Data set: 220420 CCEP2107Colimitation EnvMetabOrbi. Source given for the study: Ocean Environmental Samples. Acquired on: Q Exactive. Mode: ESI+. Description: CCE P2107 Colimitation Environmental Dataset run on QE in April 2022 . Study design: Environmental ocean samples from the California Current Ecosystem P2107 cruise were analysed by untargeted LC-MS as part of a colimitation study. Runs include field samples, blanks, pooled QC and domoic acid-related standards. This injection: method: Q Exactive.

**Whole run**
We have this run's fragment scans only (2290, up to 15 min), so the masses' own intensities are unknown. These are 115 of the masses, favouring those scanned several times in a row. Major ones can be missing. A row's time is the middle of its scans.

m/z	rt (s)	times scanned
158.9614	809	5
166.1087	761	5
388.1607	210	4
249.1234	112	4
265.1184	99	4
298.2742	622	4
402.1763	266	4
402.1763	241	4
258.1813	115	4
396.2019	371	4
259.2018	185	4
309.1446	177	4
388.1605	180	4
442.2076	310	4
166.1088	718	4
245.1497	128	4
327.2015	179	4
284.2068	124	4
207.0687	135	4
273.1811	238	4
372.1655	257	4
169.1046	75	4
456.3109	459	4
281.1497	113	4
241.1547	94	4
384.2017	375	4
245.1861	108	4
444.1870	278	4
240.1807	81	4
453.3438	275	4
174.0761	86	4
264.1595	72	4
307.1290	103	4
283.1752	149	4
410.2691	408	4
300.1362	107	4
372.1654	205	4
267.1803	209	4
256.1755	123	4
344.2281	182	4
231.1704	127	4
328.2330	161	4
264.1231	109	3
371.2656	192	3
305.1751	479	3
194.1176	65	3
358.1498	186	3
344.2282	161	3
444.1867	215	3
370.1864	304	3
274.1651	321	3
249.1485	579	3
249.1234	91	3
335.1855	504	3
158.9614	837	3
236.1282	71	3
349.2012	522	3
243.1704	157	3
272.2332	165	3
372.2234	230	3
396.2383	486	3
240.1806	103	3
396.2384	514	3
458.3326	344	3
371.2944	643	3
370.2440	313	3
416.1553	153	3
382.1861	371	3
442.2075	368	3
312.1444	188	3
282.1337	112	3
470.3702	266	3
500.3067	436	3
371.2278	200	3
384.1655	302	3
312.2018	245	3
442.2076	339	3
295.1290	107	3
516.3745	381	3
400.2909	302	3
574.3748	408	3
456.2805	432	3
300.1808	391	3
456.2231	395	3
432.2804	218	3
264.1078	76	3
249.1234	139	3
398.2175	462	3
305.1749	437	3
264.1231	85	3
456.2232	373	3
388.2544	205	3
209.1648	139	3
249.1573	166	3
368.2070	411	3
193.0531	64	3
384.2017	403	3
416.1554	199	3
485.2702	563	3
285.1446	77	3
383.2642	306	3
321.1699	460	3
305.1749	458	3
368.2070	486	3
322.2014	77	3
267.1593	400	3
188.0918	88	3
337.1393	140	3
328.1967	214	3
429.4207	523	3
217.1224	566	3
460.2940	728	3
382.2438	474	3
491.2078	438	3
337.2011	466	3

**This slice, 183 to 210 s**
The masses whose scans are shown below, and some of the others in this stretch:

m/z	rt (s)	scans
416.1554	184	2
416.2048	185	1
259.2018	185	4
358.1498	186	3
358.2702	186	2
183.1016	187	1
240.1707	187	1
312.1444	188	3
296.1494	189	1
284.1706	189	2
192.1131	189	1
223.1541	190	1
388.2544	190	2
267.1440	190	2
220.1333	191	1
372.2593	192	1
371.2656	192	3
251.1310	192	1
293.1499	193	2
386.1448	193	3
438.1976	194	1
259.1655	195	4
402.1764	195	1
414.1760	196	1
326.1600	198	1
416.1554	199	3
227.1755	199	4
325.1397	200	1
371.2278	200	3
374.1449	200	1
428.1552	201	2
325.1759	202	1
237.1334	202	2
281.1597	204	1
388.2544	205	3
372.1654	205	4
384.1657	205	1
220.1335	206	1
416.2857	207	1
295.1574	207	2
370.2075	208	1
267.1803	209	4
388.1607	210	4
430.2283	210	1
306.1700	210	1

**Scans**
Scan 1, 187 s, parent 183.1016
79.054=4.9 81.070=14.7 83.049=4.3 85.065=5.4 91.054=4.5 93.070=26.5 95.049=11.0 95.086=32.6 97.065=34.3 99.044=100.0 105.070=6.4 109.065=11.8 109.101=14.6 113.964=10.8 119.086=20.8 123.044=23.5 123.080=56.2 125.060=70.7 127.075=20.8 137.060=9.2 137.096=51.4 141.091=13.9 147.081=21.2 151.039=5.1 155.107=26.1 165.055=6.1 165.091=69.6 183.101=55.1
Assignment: Composition C10H15O3+; not identified further. Estimated probability 1.00.
Annotated peaks: m/z 79.054 C6H7+; m/z 81.070 C6H9+; m/z 83.049 C5H7O+; m/z 85.065 C5H9O+ (C5H6O2 lost); m/z 91.054 C7H7+ (C3H8O3 lost); m/z 93.070 C7H9+ (C3H6O3 lost); m/z 95.049 C6H7O+ (C4H8O2 lost); m/z 95.086 C7H11+ (C3H4O3 lost); m/z 97.065 C6H9O+ (C4H6O2 lost); m/z 99.044 C5H7O2+ (C5H8O lost); m/z 105.070 C8H9+ (C2H6O3 lost); m/z 109.065 C7H9O+ (C3H6O2 lost); m/z 109.101 C8H13+ (C2H2O3 lost); m/z 119.086 C9H11+ (CH2O2 + H2O lost); m/z 123.044 C7H7O2+ (C3H8O lost); m/z 123.080 C8H11O+ (C2H4O2 lost); m/z 125.060 C7H9O2+ (C3H6O lost); m/z 127.075 C7H11O2+ (C3H4O lost); m/z 137.060 C8H9O2+ (C2H6O lost); m/z 137.096 C9H13O+ (CH2O2 lost); m/z 141.091 C8H13O2+ (C2H2O lost); m/z 147.081 C10H11O+ (2 H2O lost); m/z 155.107 C9H15O2+ (CO lost); m/z 165.091 C10H13O2+ (H2O lost); m/z 183.101 precursor

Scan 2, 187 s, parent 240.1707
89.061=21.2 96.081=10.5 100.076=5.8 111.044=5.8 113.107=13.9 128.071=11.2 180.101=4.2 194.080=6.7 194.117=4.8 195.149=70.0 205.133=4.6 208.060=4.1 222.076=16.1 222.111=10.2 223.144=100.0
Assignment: Composition C12H22N3O2+; not identified further. Estimated probability 1.00.
Chance of each structure for C12H21N3O2 [M+H]+: N#CCCCCCNC(=O)CCCCC(N)=O (in silico), p=15%; other, p=85%
Annotated peaks: m/z 96.081 C6H10N+; m/z 100.076 C5H10NO+; m/z 111.044 C6H7O2+; m/z 113.107 C6H13N2+; m/z 128.071 C6H10NO2+; m/z 194.117 C11H16NO2+ (CH6N2 lost); m/z 195.149 C11H19N2O+ (CH3NO lost); m/z 205.133 C12H17N2O+ (H2O + NH3 lost); m/z 223.144 C12H19N2O2+ (NH3 lost)

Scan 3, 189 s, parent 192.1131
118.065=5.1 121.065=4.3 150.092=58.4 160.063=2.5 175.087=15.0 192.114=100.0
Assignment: C10H14N3O+; most likely C10H13N3O as [M+H]+. No structure assigned. Estimated probability 0.87.
Chance of each structure for C10H13N3O [M+H]+: 5-(4-methoxyphenyl)-4,5-dihydro-1H-imidazol-2-amine, COc1ccc(C2CN=C(N)N2)cc1, p=23%; 5-(3-methoxyphenyl)-4,5-dihydro-1H-imidazol-2-amine, COc1cccc(C2CN=C(N)N2)c1, p=3%; other, p=74%
Annotated peaks: m/z 118.065 C8H8N+ (C2H6N2O lost); m/z 121.065 C8H9O+ (C2H5N3 lost); m/z 150.092 C9H12NO+ (CH2N2 lost); m/z 175.087 C10H11N2O+ (NH3 lost); m/z 192.114 precursor

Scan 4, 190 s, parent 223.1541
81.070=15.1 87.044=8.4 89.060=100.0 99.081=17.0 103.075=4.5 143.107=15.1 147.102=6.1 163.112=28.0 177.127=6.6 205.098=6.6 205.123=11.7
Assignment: C10H23O5+; most likely C10H22O5 as [M+H]+. No structure assigned. Estimated probability 0.97. Likely class: Organooxygen compounds.
Chance of each structure for C10H22O5 [M+H]+: CC(O)COC(C)COCCOCCO (in silico), p=8%; 2-[2-[2-(2-hydroxyethoxy)ethoxy]propoxy]propan-1-ol, CC(CO)OCC(C)OCCOCCO, p=5%; CC(O)COCC(C)OCCOCCO (in silico), p=4%; other, p=83%
Annotated peaks: m/z 81.070 C6H9+; m/z 87.044 C4H7O2+; m/z 89.060 C4H9O2+; m/z 99.081 C6H11O+; m/z 103.075 C5H11O2+; m/z 143.107 C8H15O2+; m/z 147.102 C7H15O3+ (C3H8O2 lost)

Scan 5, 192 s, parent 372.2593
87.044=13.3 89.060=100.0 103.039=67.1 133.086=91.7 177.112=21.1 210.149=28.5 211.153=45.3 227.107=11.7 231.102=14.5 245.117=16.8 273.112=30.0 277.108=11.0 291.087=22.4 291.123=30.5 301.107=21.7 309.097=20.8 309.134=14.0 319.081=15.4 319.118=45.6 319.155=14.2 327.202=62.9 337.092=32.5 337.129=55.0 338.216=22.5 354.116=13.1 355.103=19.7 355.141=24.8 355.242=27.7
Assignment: Composition C16H38NO8+; not identified further. A better scan would help confirm this. Much of the strong signal is not assigned to this ion.

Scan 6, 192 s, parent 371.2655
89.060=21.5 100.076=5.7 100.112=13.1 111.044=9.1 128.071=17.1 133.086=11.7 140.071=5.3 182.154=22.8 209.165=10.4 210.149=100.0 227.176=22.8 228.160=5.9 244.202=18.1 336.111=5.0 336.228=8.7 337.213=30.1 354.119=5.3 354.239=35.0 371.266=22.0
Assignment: [M+H]+ of C18H34N4O4, probably N'-[6-[(6-amino-6-oxohexanoyl)amino]hexyl]hexanediamide, NC(=O)CCCCC(=O)NCCCCCCNC(=O)CCCCC(N)=O. Estimated probability 0.75.
Chance of each structure for C18H34N4O4 [M+H]+: N'-[6-[(6-amino-6-oxohexanoyl)amino]hexyl]hexanediamide, NC(=O)CCCCC(=O)NCCCCCCNC(=O)CCCCC(N)=O, p=75%; other, p=25%
Annotated peaks: m/z 100.076 C5H10NO+ (piece *CCCCC(N)=O); m/z 100.112 C6H14N+; m/z 111.044 C6H7O2+; m/z 128.071 C6H10NO2+ (piece *C(=O)CCCCC(N)=O); m/z 140.071 C7H10NO2+; m/z 182.154 C11H20NO+; m/z 209.165 C12H21N2O+; m/z 210.149 C12H20NO2+; m/z 227.176 C12H23N2O2+ (piece *CCCCCCNC(=O)CCCCC(N)=O); m/z 228.160 C12H22NO3+; m/z 244.202 C12H26N3O2+ (piece *NCCCCCCNC(=O)CCCCC(N)=O); m/z 336.228 C18H30N3O3+ (H2O + NH3 lost); m/z 354.239 C18H32N3O4+ (NH3 lost); m/z 371.266 precursor

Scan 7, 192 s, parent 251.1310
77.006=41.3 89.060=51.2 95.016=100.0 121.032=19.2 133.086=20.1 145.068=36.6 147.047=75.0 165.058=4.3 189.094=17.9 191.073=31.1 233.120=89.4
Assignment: Mass differences fit H2O to 233.120. Formula candidates: C11H23O4S+ 0.88. Top candidate: [M+H]+ of C11H22O4S. Assuming C11H23O4S+: fragments: 233.120 C11H21O3S+, 191.073 C8H15O3S+, 189.094 C9H17O2S+, 165.058 C6H13O3S+, 147.047 C6H11O2S+, 145.068 C7H13OS+, 133.086 C6H13O3+, 121.032 C4H9O2S+, 95.016 C2H7O2S+, 89.060 C4H9O2+, 77.006 C2H5OS+.

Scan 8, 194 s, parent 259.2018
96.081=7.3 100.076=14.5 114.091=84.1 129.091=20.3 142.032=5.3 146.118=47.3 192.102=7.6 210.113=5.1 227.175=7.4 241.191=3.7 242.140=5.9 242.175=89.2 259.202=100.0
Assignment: C13H27N2O3+; most likely C13H26N2O3 as [M+H]+. No structure assigned. Estimated probability 0.96. Likely class: Fatty Acyls.
Chance of each structure for C13H26N2O3 [M+H]+: methyl 6-(6-aminohexanoylamino)hexanoate, COC(=O)CCCCCNC(=O)CCCCCN (in silico), p=14%; other, p=86%
Annotated peaks: m/z 96.081 C6H10N+; m/z 100.076 C5H10NO+; m/z 114.091 C6H12NO+; m/z 129.091 C7H13O2+; m/z 146.118 C7H16NO2+; m/z 227.175 C12H23N2O2+ (CH4O lost); m/z 241.191 C13H25N2O2+ (H2O lost); m/z 242.175 C13H24NO3+ (NH3 lost); m/z 259.202 precursor

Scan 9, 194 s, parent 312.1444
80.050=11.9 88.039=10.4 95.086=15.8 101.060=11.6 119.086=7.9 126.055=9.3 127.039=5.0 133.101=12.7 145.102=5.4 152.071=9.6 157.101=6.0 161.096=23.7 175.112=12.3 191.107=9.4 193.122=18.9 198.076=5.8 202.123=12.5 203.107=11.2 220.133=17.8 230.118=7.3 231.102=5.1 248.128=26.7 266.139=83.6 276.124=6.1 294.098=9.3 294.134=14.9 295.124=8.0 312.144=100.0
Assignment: Putatively 3-Pyrrolidineacetic acid, 2-carboxy-4-[(1Z,3E,5R)-5-carboxy-1-methyl-1,3-hexadien-1-yl]-, (2S,3S,4S)- (C15H21NO6, [M+H]+): CC(=CC=CC(C)C(=O)O)C1CNC(C(=O)O)C1CC(=O)O. (Organic acids and derivatives / Carboxylic acids and derivatives).
Annotated peaks: m/z 80.050 C5H6N+; m/z 88.039 C3H6NO2+; m/z 95.086 C7H11+; m/z 119.086 C9H11+; m/z 126.055 C6H8NO2+; m/z 133.101 C10H13+; m/z 145.102 C11H13+; m/z 152.071 C8H10NO2+; m/z 157.101 C12H13+; m/z 161.096 C11H13O+; m/z 175.112 C12H15O+; m/z 191.107 C12H15O2+; m/z 193.122 C12H17O2+; m/z 198.076 C9H12NO4+; m/z 202.123 C13H16NO+; m/z 203.107 C13H15O2+; m/z 220.133 C13H18NO2+ (C2H4O4 lost); m/z 230.118 C14H16NO2+; m/z 231.102 C14H15O3+; m/z 248.128 C14H18NO3+ (CH2O2 + H2O lost); m/z 266.139 C14H20NO4+ (CH2O2 lost); m/z 276.124 C15H18NO4+ (2 H2O lost); m/z 294.134 C15H20NO5+ (H2O lost); m/z 312.144 precursor

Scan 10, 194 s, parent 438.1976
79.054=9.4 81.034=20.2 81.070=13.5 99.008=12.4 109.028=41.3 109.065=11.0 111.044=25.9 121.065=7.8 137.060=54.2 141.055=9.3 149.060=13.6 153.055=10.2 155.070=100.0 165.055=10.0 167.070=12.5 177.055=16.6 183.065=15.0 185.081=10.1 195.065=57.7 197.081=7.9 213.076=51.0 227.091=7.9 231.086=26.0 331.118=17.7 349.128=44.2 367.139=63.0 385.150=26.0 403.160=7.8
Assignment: Ion formula probably C18H32NO11+. Estimated probability 0.75.
Annotated peaks: m/z 79.054 C6H7+; m/z 81.034 C5H5O+; m/z 81.070 C6H9+; m/z 99.008 C4H3O3+; m/z 109.028 C6H5O2+; m/z 109.065 C7H9O+; m/z 111.044 C6H7O2+; m/z 121.065 C8H9O+; m/z 137.060 C8H9O2+; m/z 141.055 C7H9O3+; m/z 149.060 C9H9O2+; m/z 153.055 C8H9O3+; m/z 155.070 C8H11O3+; m/z 165.055 C9H9O3+; m/z 167.070 C9H11O3+; m/z 177.055 C10H9O3+; m/z 183.065 C9H11O4+; m/z 185.081 C9H13O4+; m/z 195.065 C10H11O4+; m/z 197.081 C10H13O4+; m/z 213.076 C10H13O5+; m/z 227.091 C11H15O5+; m/z 231.086 C10H15O6+; m/z 349.128 C18H21O7+; m/z 367.139 C18H23O8+; m/z 385.150 C18H25O9+ (2 H2O + NH3 lost); m/z 403.160 C18H27O10+ (H2O + NH3 lost)

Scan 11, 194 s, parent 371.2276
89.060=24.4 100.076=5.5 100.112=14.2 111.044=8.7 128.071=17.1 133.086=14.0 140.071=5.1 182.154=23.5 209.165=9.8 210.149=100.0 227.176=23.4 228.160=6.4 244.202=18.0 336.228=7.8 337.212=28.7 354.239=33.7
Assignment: Composition C16H35O9+; not identified further. Much of the strong signal is not assigned to this ion.

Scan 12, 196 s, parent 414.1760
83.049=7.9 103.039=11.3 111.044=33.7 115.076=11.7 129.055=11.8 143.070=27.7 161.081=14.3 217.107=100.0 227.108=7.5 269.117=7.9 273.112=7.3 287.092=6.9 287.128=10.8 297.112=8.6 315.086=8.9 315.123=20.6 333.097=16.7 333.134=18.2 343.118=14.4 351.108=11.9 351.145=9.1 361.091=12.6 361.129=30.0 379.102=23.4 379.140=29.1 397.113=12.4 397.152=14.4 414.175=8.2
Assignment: C19H28NO9+; most likely C19H24O9 as [M+NH4]+. No structure assigned. Estimated probability 1.00.
Annotated peaks: m/z 83.049 C5H7O+; m/z 103.039 C4H7O3+; m/z 111.044 C6H7O2+; m/z 115.076 C6H11O2+; m/z 129.055 C6H9O3+; m/z 143.070 C7H11O3+; m/z 161.081 C7H13O4+; m/z 217.107 C10H17O5+; m/z 227.108 C15H15O2+; m/z 269.117 C17H17O3+; m/z 273.112 C16H17O4+; m/z 287.092 C16H15O5+; m/z 287.128 C17H19O4+; m/z 297.112 C18H17O4+; m/z 315.086 C17H15O6+; m/z 315.123 C18H19O5+; m/z 333.097 C17H17O7+; m/z 333.134 C18H21O6+; m/z 343.118 C19H19O6+; m/z 351.108 C17H19O8+; m/z 361.129 C19H21O7+ (2 H2O + NH3 lost); m/z 414.175 precursor

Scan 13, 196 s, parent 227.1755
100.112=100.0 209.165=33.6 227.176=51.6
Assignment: Composition C12H23N2O2+; not identified further. Estimated probability 1.00.
Annotated peaks: m/z 100.112 C6H14N+; m/z 209.165 C12H21N2O+ (H2O lost); m/z 227.176 precursor

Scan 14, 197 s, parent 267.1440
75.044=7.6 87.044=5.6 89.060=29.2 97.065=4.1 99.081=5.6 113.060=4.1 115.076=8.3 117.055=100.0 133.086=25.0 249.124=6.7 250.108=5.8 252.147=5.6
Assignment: C11H23O7+; most likely C11H22O7 as [M+H]+. No structure assigned. Estimated probability 0.94. Likely class: Carboxylic acids and derivatives.
Chance of each structure for C11H22O7 [M+H]+: COC(=O)COCCOCCOCCOCCO, p=37%; other, p=63%
Annotated peaks: m/z 75.044 C3H7O2+; m/z 87.044 C4H7O2+; m/z 89.060 C4H9O2+; m/z 97.065 C6H9O+; m/z 99.081 C6H11O+; m/z 113.060 C6H9O2+; m/z 115.076 C6H11O2+; m/z 117.055 C5H9O3+; m/z 133.086 C6H13O3+

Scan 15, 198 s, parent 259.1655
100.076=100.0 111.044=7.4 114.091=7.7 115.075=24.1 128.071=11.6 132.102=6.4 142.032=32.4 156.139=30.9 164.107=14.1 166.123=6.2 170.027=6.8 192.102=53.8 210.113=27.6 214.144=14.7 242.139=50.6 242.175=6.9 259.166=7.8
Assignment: C12H23N2O4+; most likely C12H22N2O4 as [M+H]+. No structure assigned. Estimated probability 0.76.
Annotated peaks: m/z 100.076 C5H10NO+; m/z 111.044 C6H7O2+; m/z 114.091 C6H12NO+; m/z 115.075 C6H11O2+; m/z 128.071 C6H10NO2+; m/z 132.102 C6H14NO2+; m/z 156.139 C9H18NO+; m/z 164.107 C10H14NO+; m/z 166.123 C10H16NO+ (C2H7NO3 lost); m/z 192.102 C11H14NO2+; m/z 210.113 C11H16NO3+; m/z 214.144 C11H20NO3+ (CH3NO lost); m/z 242.139 C12H20NO4+ (NH3 lost); m/z 259.166 precursor

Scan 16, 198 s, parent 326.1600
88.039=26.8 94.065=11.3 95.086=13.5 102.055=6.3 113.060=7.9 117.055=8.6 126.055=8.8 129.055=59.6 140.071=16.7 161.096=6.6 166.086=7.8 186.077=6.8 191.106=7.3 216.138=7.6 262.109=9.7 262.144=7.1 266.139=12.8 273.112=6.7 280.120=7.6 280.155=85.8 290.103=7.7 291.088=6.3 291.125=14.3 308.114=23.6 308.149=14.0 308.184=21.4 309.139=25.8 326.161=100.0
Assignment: C16H24NO6+; most likely C16H23NO6 as [M+H]+. No structure assigned. Estimated probability 0.84. Likely class: Carboxylic acids and derivatives.
Annotated peaks: m/z 88.039 C3H6NO2+; m/z 94.065 C6H8N+; m/z 95.086 C7H11+; m/z 102.055 C4H8NO2+; m/z 113.060 C6H9O2+; m/z 117.055 C5H9O3+; m/z 126.055 C6H8NO2+; m/z 129.055 C6H9O3+; m/z 140.071 C7H10NO2+; m/z 161.096 C11H13O+; m/z 166.086 C9H12NO2+; m/z 186.077 C8H12NO4+; m/z 191.106 C12H15O2+; m/z 216.138 C14H18NO+; m/z 262.109 C14H16NO4+; m/z 262.144 C15H20NO3+ (CH2O2 + H2O lost); m/z 266.139 C14H20NO4+ (C2H4O2 lost); m/z 273.112 C16H17O4+ (2 H2O + NH3 lost); m/z 280.155 C15H22NO4+ (CH2O2 lost); m/z 308.149 C16H22NO5+ (H2O lost); m/z 326.161 precursor

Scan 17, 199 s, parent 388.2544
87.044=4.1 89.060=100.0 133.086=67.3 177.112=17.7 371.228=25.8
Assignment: Best structure, with high confidence: Octaethylene glycol, OCCOCCOCCOCCOCCOCCOCCOCCO (C16H34O9, [M+NH4]+). Estimated probability 0.91. Likely class: Organooxygen compounds.
Chance of each structure for C16H34O9 [M+NH4]+: Octaethylene glycol, OCCOCCOCCOCCOCCOCCOCCOCCO, p=91%; other, p=9%
Annotated peaks: m/z 87.044 C4H7O2+; m/z 89.060 C4H9O2+ (piece *CCOCCO); m/z 133.086 C6H13O3+ (piece *CCOCCOCCO); m/z 177.112 C8H17O4+ (piece *CCOCCOCCOCCO); m/z 371.228 C16H35O9+ (NH3 lost)

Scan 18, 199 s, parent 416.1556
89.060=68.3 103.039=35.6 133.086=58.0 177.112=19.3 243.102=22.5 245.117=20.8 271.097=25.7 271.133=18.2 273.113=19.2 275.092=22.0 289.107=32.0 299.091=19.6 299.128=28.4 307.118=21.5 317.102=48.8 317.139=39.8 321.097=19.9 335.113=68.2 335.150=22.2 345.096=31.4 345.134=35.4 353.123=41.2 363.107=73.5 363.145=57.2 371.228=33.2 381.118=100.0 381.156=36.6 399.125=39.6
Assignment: C18H26NO10+; most likely C18H22O10 as [M+NH4]+. No structure assigned. Estimated probability 0.97.
Annotated peaks: m/z 89.060 C4H9O2+; m/z 103.039 C4H7O3+; m/z 133.086 C6H13O3+; m/z 177.112 C8H17O4+; m/z 243.102 C15H15O3+; m/z 245.117 C15H17O3+; m/z 271.097 C16H15O4+; m/z 271.133 C17H19O3+; m/z 273.113 C16H17O4+; m/z 275.092 C15H15O5+; m/z 289.107 C16H17O5+; m/z 299.091 C17H15O5+; m/z 307.118 C16H19O6+; m/z 317.102 C17H17O6+; m/z 321.097 C16H17O7+; m/z 335.113 C17H19O7+; m/z 345.096 C18H17O7+; m/z 353.123 C17H21O8+ (CH5NO2 lost); m/z 363.107 C18H19O8+ (2 H2O + NH3 lost); m/z 381.118 C18H21O9+ (H2O + NH3 lost)

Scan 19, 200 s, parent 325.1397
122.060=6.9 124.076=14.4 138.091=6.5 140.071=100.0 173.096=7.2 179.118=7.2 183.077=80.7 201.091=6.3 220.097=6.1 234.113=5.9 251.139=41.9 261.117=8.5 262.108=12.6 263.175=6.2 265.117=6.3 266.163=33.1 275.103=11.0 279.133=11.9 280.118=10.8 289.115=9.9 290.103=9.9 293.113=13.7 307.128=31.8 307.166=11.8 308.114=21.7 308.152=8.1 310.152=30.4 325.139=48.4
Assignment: Composition C15H21N2O6+; not identified further. Estimated probability 0.98.
Annotated peaks: m/z 122.060 C7H8NO+; m/z 124.076 C7H10NO+; m/z 138.091 C8H12NO+; m/z 140.071 C7H10NO2+; m/z 173.096 C12H13O+; m/z 179.118 C10H15N2O+; m/z 183.077 C8H11N2O3+; m/z 201.091 C13H13O2+; m/z 220.097 C12H14NO3+; m/z 234.113 C13H16NO3+ (C2H5NO3 lost); m/z 251.139 C13H19N2O3+ (C2H2O3 lost); m/z 262.108 C14H16NO4+ (CH5NO2 lost); m/z 275.103 C14H15N2O4+; m/z 280.118 C14H18NO5+ (CH3NO lost); m/z 290.103 C15H16NO5+ (H2O + NH3 lost); m/z 293.113 C14H17N2O5+ (CH4O lost); m/z 307.128 C15H19N2O5+ (H2O lost); m/z 308.114 C15H18NO6+ (NH3 lost); m/z 325.139 precursor

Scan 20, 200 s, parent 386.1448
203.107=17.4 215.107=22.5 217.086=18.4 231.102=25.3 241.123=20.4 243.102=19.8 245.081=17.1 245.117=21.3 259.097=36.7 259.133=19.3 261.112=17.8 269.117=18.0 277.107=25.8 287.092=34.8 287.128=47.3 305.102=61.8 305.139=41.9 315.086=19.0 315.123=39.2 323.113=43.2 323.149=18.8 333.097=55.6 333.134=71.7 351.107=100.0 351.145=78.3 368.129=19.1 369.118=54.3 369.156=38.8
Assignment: C17H24NO9+; most likely C17H20O9 as [M+NH4]+. No structure assigned. Estimated probability 0.96.
Annotated peaks: m/z 203.107 C13H15O2+; m/z 215.107 C14H15O2+; m/z 217.086 C13H13O3+; m/z 231.102 C14H15O3+; m/z 241.123 C16H17O2+; m/z 243.102 C15H15O3+; m/z 245.081 C14H13O4+; m/z 245.117 C15H17O3+; m/z 259.097 C15H15O4+; m/z 259.133 C16H19O3+; m/z 261.112 C15H17O4+; m/z 277.107 C15H17O5+; m/z 287.092 C16H15O5+; m/z 305.102 C16H17O6+; m/z 315.086 C17H15O6+; m/z 323.113 C16H19O7+ (CH5NO2 lost); m/z 333.097 C17H17O7+ (2 H2O + NH3 lost); m/z 351.107 C17H19O8+ (H2O + NH3 lost); m/z 369.118 C17H21O9+ (NH3 lost)

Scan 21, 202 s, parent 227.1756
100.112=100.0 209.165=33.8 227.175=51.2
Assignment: Composition C12H23N2O2+; not identified further. Estimated probability 1.00.
Annotated peaks: m/z 100.112 C6H14N+; m/z 209.165 C12H21N2O+ (H2O lost); m/z 227.175 precursor

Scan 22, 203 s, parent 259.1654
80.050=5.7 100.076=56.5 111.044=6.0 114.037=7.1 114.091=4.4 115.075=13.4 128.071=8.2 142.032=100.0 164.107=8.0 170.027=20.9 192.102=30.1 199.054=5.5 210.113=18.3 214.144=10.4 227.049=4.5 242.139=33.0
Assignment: C12H23N2O4+; most likely C12H22N2O4 as [M+H]+. No structure assigned. Estimated probability 0.77.
Annotated peaks: m/z 80.050 C5H6N+; m/z 100.076 C5H10NO+; m/z 111.044 C6H7O2+; m/z 114.091 C6H12NO+; m/z 115.075 C6H11O2+; m/z 128.071 C6H10NO2+; m/z 164.107 C10H14NO+; m/z 192.102 C11H14NO2+; m/z 210.113 C11H16NO3+; m/z 214.144 C11H20NO3+ (CH3NO lost); m/z 242.139 C12H20NO4+ (NH3 lost)

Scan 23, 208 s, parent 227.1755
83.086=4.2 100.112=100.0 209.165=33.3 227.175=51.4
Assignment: Composition C12H23N2O2+; not identified further. Estimated probability 1.00.
Annotated peaks: m/z 83.086 C6H11+; m/z 100.112 C6H14N+; m/z 209.165 C12H21N2O+ (H2O lost); m/z 227.175 precursor

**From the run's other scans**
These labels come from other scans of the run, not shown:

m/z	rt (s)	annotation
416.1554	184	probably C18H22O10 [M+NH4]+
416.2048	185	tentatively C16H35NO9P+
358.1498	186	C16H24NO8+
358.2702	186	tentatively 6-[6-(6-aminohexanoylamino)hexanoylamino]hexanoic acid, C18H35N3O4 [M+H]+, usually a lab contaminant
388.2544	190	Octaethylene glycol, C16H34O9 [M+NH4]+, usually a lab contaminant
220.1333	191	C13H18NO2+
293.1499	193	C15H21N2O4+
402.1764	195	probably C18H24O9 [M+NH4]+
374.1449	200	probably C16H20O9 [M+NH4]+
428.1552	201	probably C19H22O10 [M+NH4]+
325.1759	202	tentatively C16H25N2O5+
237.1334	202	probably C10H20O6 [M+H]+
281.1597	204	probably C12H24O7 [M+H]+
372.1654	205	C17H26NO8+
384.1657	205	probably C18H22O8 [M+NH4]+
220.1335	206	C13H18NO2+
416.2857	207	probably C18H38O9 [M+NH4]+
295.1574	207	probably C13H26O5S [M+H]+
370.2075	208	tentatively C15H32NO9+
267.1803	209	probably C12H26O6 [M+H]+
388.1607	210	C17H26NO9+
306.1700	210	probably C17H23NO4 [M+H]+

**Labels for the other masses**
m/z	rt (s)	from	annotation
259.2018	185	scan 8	probably C13H26N2O3 [M+H]+
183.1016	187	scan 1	C10H15O3+
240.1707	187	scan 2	C12H22N3O2+
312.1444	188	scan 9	putatively 3-Pyrrolidineacetic acid, 2-carboxy-4-[(1Z,3E,5R)-5-carboxy-1-methyl-1,3-hexadien-1-yl]-, (2S,3S,4S)-, C15H21NO6 [M+H]+
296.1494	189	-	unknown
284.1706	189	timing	probably [M+NH4]+ of the molecule that gives 267.1440 (C11H22O7)
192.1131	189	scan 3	probably C10H13N3O [M+H]+
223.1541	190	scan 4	probably C10H22O5 [M+H]+
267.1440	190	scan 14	probably C11H22O7 [M+H]+
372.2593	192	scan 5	probably C16H38NO8+ (the spectrum may be mixed)
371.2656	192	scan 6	likely N'-[6-[(6-amino-6-oxohexanoyl)amino]hexyl]hexanediamide, C18H34N4O4 [M+H]+, usually a lab contaminant
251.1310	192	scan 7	unknown
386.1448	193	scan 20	probably C17H20O9 [M+NH4]+
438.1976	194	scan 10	tentatively C18H32NO11+
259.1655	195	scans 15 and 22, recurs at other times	probably C12H22N2O4 [M+H]+ (perhaps background, or a peak's tail)
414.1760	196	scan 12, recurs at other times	probably C19H24O9 [M+NH4]+ (perhaps background, or a peak's tail)
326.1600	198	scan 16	probably C16H23NO6 [M+H]+
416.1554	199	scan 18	probably C18H22O10 [M+NH4]+
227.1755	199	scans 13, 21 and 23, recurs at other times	C12H23N2O2+ (perhaps background, or a peak's tail)
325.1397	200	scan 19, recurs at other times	C15H21N2O6+ (perhaps background, or a peak's tail)
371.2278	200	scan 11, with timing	probably [M+H]+ of the molecule that gives 388.2544 (Octaethylene glycol), usually a lab contaminant
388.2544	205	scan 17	Octaethylene glycol, C16H34O9 [M+NH4]+, usually a lab contaminant
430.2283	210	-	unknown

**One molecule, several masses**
- At 190 s, 2 masses probably come from one molecule, C11H22O7: 267.1440 [M+H]+ and 284.1706 [M+NH4]+.
- At 205 s, 2 masses probably come from one molecule, Octaethylene glycol (C16H34O9), usually a lab contaminant: 388.2544 [M+NH4]+ and 371.2278 [M+H]+.